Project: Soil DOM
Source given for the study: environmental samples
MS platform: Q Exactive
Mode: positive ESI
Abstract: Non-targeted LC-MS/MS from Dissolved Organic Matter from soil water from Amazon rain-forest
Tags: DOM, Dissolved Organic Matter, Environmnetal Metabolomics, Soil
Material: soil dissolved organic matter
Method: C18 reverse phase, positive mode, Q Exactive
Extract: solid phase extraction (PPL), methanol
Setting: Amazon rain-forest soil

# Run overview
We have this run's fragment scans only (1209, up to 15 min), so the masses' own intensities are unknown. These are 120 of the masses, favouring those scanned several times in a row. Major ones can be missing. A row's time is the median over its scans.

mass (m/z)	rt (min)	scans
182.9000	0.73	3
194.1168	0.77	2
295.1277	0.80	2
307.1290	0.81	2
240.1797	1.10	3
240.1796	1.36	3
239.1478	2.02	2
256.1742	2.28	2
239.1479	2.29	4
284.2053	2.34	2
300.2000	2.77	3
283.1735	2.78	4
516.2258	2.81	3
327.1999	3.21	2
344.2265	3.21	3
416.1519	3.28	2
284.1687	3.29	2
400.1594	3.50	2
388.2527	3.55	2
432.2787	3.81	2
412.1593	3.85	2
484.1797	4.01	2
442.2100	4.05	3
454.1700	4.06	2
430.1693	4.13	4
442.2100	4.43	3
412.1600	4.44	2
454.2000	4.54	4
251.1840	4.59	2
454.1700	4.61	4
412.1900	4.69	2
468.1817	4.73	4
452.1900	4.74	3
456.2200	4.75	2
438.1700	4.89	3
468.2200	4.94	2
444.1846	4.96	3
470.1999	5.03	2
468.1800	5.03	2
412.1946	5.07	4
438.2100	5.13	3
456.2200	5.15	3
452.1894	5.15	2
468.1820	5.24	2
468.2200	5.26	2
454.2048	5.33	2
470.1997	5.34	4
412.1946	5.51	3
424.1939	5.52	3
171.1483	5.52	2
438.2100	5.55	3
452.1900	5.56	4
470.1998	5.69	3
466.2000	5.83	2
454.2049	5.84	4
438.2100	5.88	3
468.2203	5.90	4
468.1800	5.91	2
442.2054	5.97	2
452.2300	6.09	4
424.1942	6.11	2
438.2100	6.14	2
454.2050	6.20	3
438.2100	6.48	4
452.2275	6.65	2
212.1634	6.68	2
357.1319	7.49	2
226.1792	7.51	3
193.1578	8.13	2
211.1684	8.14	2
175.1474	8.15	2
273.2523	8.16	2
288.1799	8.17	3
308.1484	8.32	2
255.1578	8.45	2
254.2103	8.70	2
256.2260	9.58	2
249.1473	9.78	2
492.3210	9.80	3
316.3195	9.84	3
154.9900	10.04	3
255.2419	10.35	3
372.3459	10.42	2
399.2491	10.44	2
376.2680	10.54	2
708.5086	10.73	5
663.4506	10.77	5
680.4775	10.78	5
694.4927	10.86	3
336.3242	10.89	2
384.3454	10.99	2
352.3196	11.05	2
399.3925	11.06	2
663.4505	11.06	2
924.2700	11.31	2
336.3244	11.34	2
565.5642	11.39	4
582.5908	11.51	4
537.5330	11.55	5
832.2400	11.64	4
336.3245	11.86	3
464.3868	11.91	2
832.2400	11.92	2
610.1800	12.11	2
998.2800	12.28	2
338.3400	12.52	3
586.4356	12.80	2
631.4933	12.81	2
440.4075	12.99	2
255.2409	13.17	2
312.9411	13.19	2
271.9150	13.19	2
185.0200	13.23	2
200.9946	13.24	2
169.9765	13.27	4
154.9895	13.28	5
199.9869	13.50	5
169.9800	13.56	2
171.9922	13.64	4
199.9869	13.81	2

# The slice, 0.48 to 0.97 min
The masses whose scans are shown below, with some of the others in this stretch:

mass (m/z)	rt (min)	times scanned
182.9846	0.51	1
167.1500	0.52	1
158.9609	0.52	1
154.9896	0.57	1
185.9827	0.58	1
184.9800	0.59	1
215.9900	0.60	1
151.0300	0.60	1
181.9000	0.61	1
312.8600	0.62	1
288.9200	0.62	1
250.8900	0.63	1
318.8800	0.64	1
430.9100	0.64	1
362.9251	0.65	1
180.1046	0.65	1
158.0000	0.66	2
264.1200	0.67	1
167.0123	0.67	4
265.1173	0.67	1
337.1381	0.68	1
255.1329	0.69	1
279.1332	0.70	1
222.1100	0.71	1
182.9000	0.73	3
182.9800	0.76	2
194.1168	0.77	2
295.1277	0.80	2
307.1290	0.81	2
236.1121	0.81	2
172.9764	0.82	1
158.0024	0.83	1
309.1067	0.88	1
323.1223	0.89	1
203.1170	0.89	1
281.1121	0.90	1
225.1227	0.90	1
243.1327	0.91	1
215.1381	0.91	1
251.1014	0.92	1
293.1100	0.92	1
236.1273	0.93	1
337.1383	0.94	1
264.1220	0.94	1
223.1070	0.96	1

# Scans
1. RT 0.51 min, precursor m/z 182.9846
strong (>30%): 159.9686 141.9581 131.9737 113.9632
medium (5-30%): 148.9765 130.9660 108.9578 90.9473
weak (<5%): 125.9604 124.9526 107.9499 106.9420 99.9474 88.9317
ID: Likely iron adduct ion: FeC5H7N2O2+. (p = 0.91)

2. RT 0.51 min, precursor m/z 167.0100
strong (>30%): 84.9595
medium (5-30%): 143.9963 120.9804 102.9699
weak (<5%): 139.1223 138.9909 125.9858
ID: Likely calcium adduct ion: CaC3H8N2O2Na+. (p = 0.86)

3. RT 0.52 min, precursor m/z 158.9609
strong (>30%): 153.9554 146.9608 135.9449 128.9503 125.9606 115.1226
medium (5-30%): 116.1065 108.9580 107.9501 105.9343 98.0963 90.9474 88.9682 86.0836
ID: Likely inorganic or metal-containing ion. (p = 0.80)

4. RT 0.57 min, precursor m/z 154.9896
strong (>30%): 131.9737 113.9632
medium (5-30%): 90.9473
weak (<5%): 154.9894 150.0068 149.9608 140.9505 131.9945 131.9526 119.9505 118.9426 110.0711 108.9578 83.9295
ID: Likely inorganic or metal-containing ion. (p = 0.80)

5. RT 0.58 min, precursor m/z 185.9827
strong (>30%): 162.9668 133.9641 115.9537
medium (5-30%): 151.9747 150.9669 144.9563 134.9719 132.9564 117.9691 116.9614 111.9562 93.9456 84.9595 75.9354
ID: Likely inorganic or metal-containing ion. (p = 0.80)

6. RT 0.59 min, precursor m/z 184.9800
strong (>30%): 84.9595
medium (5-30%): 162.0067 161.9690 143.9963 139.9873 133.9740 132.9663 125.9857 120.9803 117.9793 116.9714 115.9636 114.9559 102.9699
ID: Likely inorganic or metal-containing ion. (p = 0.80)

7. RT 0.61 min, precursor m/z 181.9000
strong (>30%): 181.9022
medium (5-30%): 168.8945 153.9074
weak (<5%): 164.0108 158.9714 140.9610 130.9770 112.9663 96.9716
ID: Likely inorganic or metal-containing ion. (p = 0.80)

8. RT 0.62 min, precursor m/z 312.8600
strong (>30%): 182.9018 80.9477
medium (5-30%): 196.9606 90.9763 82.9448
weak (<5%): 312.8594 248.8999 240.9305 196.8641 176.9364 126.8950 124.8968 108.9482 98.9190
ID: Likely inorganic or metal-containing ion. (p = 0.80)

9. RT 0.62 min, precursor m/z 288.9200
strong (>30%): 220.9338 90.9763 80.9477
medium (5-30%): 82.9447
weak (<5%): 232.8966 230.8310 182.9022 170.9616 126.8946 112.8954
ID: Likely inorganic or metal-containing ion. (p = 0.80)

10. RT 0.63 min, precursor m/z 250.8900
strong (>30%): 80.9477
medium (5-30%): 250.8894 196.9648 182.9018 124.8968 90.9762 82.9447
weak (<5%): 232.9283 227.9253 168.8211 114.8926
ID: Likely inorganic or metal-containing ion. (p = 0.80)

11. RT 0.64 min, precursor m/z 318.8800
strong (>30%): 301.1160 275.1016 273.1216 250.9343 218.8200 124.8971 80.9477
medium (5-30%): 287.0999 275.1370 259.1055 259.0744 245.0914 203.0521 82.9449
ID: Likely inorganic or metal-containing ion. A better scan would help confirm this. (p = 0.78)

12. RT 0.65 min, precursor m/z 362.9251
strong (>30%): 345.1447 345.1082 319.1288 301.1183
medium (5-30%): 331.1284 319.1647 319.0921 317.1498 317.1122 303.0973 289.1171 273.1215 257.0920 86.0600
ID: Likely salt cluster ion. A better scan would help confirm this. (p = 0.78)

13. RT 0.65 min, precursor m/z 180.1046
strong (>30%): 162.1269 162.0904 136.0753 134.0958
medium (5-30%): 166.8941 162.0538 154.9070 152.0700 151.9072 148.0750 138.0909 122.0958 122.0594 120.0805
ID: Unknown.

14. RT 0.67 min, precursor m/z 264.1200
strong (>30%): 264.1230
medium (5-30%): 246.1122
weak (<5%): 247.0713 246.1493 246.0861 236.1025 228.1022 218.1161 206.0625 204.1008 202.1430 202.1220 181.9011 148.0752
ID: Unknown.

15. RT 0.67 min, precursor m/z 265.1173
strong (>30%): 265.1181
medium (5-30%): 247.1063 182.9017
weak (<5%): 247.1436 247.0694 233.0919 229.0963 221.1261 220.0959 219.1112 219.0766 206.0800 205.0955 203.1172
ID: Best ion formula, uncertain: C13H17N2O4+. A better scan would help confirm this.

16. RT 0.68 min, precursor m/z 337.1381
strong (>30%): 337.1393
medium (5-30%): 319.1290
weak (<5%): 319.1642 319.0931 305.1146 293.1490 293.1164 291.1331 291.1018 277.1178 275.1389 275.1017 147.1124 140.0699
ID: Best ion formula, uncertain: C16H21N2O6+. (p = 0.85).
Peak assignments:
140.0699 = C7H10NO2+
147.1124 = C6H15N2O2+
275.1017 = C14H15N2O4+ (C2H6O2 lost)
275.1389 = C15H19N2O3+ (CH2O3 lost)
277.1178 = C14H17N2O4+ (C2H4O2 lost)
291.1331 = C15H19N2O4+ (CH2O2 lost)
293.1490 = C15H21N2O4+ (CO2 lost)
319.1290 = C16H19N2O5+ (H2O lost)
337.1393 = C16H21N2O6+ precursor

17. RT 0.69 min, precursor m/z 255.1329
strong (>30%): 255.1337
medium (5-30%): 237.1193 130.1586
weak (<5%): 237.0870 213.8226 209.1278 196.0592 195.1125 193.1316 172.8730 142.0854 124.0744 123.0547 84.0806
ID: Ion C12H19N2O4+, likely [M+H]+ of C12H18N2O4; structure open.

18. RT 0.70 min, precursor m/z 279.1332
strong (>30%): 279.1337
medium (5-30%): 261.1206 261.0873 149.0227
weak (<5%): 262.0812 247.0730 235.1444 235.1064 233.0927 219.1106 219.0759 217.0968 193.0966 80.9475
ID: Best ion formula, uncertain: C14H19N2O4+. A better scan would help confirm this.

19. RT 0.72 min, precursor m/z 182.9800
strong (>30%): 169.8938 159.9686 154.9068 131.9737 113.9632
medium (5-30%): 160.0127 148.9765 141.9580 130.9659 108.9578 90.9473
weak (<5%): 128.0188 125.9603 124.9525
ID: Likely inorganic or metal-containing ion. (p = 0.80)

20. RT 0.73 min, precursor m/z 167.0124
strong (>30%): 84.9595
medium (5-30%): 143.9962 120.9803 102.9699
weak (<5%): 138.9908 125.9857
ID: Likely inorganic or metal-containing ion. (p = 0.80)

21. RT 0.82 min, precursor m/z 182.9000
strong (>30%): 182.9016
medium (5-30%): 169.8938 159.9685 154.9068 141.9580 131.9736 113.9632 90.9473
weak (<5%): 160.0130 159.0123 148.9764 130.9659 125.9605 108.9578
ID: Likely inorganic or metal-containing ion. (p = 0.80)

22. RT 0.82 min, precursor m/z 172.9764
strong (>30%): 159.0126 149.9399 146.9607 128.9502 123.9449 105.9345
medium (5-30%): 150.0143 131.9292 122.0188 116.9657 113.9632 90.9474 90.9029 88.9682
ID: Likely inorganic or metal-containing ion. (p = 0.80)

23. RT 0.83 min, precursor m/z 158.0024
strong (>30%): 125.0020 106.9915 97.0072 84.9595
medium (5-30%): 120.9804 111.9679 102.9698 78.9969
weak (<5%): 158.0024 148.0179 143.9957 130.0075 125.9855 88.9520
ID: Likely calcium adduct ion: CaC6H4N3+. (p = 0.67)

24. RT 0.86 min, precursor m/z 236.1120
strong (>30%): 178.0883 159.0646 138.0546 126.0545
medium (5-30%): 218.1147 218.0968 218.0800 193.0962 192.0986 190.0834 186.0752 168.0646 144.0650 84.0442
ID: Ion C9H18NO6+, likely [M+H]+ of C9H17NO6; structure open. (p = 0.85).
Peak assignments:
84.0442 = C4H6NO+
126.0545 = C6H8NO2+
138.0546 = C7H8NO2+
144.0650 = C6H10NO3+ (C3H8O3 lost)
159.0646 = C7H11O4+ (C2H7NO2 lost)
168.0646 = C8H10NO3+
186.0752 = C8H12NO4+

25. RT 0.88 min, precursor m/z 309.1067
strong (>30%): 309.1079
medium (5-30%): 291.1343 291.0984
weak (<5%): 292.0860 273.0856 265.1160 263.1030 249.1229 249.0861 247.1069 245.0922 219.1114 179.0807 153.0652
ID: Ion C14H17N2O6+, likely [M+H]+ of C14H16N2O6; structure open.

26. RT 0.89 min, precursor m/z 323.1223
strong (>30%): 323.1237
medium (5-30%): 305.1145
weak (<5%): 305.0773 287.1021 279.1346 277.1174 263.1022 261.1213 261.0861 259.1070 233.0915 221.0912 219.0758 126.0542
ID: Best ion formula, uncertain: C15H19N2O6+. (p = 0.60).
Peak assignments:
126.0542 = C6H8NO2+
219.0758 = C11H11N2O3+
221.0912 = C11H13N2O3+
233.0915 = C12H13N2O3+ (C3H6O3 lost)
259.1070 = C14H15N2O3+ (CH2O2 + H2O lost)
261.0861 = C13H13N2O4+ (C2H6O2 lost)
261.1213 = C14H17N2O3+ (CH2O3 lost)
263.1022 = C13H15N2O4+ (C2H4O2 lost)
277.1174 = C14H17N2O4+ (CH2O2 lost)
287.1021 = C15H15N2O4+ (2 H2O lost)
323.1237 = C15H19N2O6+ precursor

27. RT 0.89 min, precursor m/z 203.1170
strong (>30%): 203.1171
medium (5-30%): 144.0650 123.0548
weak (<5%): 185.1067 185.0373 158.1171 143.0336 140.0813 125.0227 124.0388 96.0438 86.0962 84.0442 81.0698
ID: Ion C12H15N2O+, likely [M+H]+ of C12H14N2O; structure open.

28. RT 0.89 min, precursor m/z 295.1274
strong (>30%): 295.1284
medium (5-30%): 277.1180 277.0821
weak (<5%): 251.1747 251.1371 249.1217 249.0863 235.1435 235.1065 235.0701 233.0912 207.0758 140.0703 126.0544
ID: Composition C14H19N2O5+; not identified further. (p = 0.98).
Peak assignments:
126.0544 = C6H8NO2+
140.0703 = C7H10NO2+
207.0758 = C10H11N2O3+ (C4H8O2 lost)
233.0912 = C12H13N2O3+ (C2H6O2 lost)
235.0701 = C11H11N2O4+ (C3H8O lost)
235.1065 = C12H15N2O3+ (C2H4O2 lost)
249.0863 = C12H13N2O4+ (C2H6O lost)
249.1217 = C13H17N2O3+ (CH2O2 lost)
251.1371 = C13H19N2O3+ (CO2 lost)
277.1180 = C14H17N2O4+ (H2O lost)
295.1284 = C14H19N2O5+ precursor

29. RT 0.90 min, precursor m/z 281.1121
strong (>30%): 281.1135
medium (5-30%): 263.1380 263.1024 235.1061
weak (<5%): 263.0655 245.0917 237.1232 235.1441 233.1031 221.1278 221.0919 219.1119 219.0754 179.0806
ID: Composition C13H17N2O5+; not identified further. (p = 1.00).
Peak assignments:
179.0806 = C9H11N2O2+
219.0754 = C11H11N2O3+ (C2H6O2 lost)
219.1119 = C12H15N2O2+ (CH2O3 lost)
221.0919 = C11H13N2O3+ (C2H4O2 lost)
235.1061 = C12H15N2O3+ (CH2O2 lost)
237.1232 = C12H17N2O3+ (CO2 lost)
245.0917 = C13H13N2O3+ (2 H2O lost)
263.1024 = C13H15N2O4+ (H2O lost)
281.1135 = C13H17N2O5+ precursor

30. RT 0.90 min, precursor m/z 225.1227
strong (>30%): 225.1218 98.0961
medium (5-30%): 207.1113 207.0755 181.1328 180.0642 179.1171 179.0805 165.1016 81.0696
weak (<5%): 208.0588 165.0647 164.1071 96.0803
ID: Composition C11H17N2O3+; not identified further. (p = 0.98).
Peak assignments:
81.0696 = C6H9+
96.0803 = C6H10N+
98.0961 = C6H12N+
164.1071 = C10H14NO+ (CH3NO2 lost)
165.0647 = C8H9N2O2+ (C3H8O lost)
165.1016 = C9H13N2O+ (C2H4O2 lost)
179.0805 = C9H11N2O2+ (C2H6O lost)
179.1171 = C10H15N2O+ (CH2O2 lost)
180.0642 = C9H10NO3+ (C2H7N lost)
181.1328 = C10H17N2O+ (CO2 lost)
207.1113 = C11H15N2O2+ (H2O lost)
225.1218 = C11H17N2O3+ precursor

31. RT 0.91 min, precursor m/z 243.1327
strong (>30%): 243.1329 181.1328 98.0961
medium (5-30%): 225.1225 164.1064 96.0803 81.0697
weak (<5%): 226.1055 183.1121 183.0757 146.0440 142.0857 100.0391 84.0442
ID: Composition C11H19N2O4+; not identified further. (p = 1.00).
Peak assignments:
81.0697 = C6H9+
96.0803 = C6H10N+
98.0961 = C6H12N+
164.1064 = C10H14NO+ (CH5NO3 lost)
181.1328 = C10H17N2O+ (CH2O3 lost)
225.1225 = C11H17N2O3+ (H2O lost)
243.1329 = C11H19N2O4+ precursor

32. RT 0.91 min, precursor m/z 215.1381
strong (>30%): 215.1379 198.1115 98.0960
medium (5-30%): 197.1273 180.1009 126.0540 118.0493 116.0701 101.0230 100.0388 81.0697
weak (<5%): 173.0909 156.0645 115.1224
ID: Ion C10H19N2O3+, likely [M+H]+ of C10H18N2O3; structure open. (p = 0.98).
Peak assignments:
81.0697 = C6H9+
98.0960 = C6H12N+
100.0388 = C4H6NO2+
101.0230 = C4H5O3+
115.1224 = C6H15N2+
116.0701 = C5H10NO2+ (C5H9NO lost)
118.0493 = C4H8NO3+ (C6H11N lost)
126.0540 = C6H8NO2+ (C4H11NO lost)
156.0645 = C7H10NO3+ (C3H9N lost)
173.0909 = C7H13N2O3+ (C3H6 lost)
180.1009 = C10H14NO2+ (H2O + NH3 lost)
197.1273 = C10H17N2O2+ (H2O lost)
198.1115 = C10H16NO3+ (NH3 lost)
215.1379 = C10H19N2O3+ precursor

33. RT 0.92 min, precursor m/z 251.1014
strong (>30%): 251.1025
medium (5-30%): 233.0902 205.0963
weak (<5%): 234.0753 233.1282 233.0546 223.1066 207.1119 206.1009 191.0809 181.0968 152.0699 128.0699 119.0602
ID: Composition C12H15N2O4+; not identified further. (p = 0.98).
Peak assignments:
119.0602 = C7H7N2+
128.0699 = C6H10NO2+
152.0699 = C8H10NO2+ (C4H5NO2 lost)
181.0968 = C9H13N2O2+ (C3H2O2 lost)
191.0809 = C10H11N2O2+ (C2H4O2 lost)
205.0963 = C11H13N2O2+ (CH2O2 lost)
207.1119 = C11H15N2O2+ (CO2 lost)
223.1066 = C11H15N2O3+ (CO lost)
233.0902 = C12H13N2O3+ (H2O lost)
234.0753 = C12H12NO4+ (NH3 lost)
251.1025 = C12H15N2O4+ precursor

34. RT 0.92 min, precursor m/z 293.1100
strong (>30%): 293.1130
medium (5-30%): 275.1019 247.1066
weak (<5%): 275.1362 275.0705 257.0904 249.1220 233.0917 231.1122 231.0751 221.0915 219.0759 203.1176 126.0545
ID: Composition C14H17N2O5+; not identified further. (p = 1.00).
Peak assignments:
126.0545 = C6H8NO2+
203.1176 = C12H15N2O+ (C2H2O4 lost)
219.0759 = C11H11N2O3+ (C3H6O2 lost)
221.0915 = C11H13N2O3+ (C3H4O2 lost)
231.0751 = C12H11N2O3+ (C2H6O2 lost)
231.1122 = C13H15N2O2+ (CH2O3 lost)
233.0917 = C12H13N2O3+ (C2H4O2 lost)
247.1066 = C13H15N2O3+ (CH2O2 lost)
249.1220 = C13H17N2O3+ (CO2 lost)
257.0904 = C14H13N2O3+ (2 H2O lost)
275.1019 = C14H15N2O4+ (H2O lost)
293.1130 = C14H17N2O5+ precursor

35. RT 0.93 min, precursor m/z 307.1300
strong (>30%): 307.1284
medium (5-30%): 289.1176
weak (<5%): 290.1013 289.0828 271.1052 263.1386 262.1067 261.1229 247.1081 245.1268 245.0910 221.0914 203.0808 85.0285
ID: Fragments with one fitting formula: 85.0285 C4H5O2+.

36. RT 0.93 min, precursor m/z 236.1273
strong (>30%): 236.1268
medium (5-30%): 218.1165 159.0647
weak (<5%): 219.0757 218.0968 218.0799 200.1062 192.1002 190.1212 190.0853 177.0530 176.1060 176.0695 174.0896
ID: Best ion formula, uncertain: C13H18NO3+.

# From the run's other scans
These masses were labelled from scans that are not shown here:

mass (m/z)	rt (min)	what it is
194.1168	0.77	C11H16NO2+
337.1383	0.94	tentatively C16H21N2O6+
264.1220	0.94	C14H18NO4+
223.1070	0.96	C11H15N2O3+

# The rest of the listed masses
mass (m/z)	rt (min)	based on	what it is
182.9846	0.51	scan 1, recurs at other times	probably an iron adduct ion (perhaps background, or a peak's tail)
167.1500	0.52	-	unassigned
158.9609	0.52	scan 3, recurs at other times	probably an inorganic or metal-containing ion (perhaps background, or a peak's tail)
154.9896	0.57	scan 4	probably an inorganic or metal-containing ion
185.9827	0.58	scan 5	probably an inorganic or metal-containing ion
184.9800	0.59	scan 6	probably an inorganic or metal-containing ion
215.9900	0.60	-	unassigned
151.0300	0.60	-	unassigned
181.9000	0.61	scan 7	probably an inorganic or metal-containing ion
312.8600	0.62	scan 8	probably an inorganic or metal-containing ion
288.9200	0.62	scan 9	probably an inorganic or metal-containing ion
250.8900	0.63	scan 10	probably an inorganic or metal-containing ion
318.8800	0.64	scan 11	probably an inorganic or metal-containing ion
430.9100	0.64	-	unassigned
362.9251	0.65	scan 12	probably a salt cluster ion
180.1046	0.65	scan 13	unassigned
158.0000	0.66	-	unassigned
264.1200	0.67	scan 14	unassigned
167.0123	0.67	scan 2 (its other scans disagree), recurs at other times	probably a calcium adduct ion (perhaps background, or a peak's tail)
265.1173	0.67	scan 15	tentatively C13H17N2O4+
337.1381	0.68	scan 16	tentatively C16H21N2O6+
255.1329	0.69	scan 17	probably C12H18N2O4 [M+H]+
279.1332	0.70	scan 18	tentatively C14H19N2O4+
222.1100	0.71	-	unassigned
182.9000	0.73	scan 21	probably an inorganic or metal-containing ion
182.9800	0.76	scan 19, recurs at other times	probably an inorganic or metal-containing ion (perhaps background, or a peak's tail)
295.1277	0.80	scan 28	C14H19N2O5+
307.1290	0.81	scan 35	unassigned
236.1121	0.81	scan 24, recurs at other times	probably C9H17NO6 [M+H]+ (perhaps background, or a peak's tail)
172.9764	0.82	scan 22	probably an inorganic or metal-containing ion
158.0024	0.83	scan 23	probably a calcium adduct ion
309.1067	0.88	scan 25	probably C14H16N2O6 [M+H]+
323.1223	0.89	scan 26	tentatively C15H19N2O6+
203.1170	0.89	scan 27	probably C12H14N2O [M+H]+
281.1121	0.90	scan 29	C13H17N2O5+
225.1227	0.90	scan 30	C11H17N2O3+
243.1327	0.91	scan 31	C11H19N2O4+
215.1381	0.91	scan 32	probably C10H18N2O3 [M+H]+
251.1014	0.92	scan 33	C12H15N2O4+
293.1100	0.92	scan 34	C14H17N2O5+
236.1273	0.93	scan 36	tentatively C13H18NO3+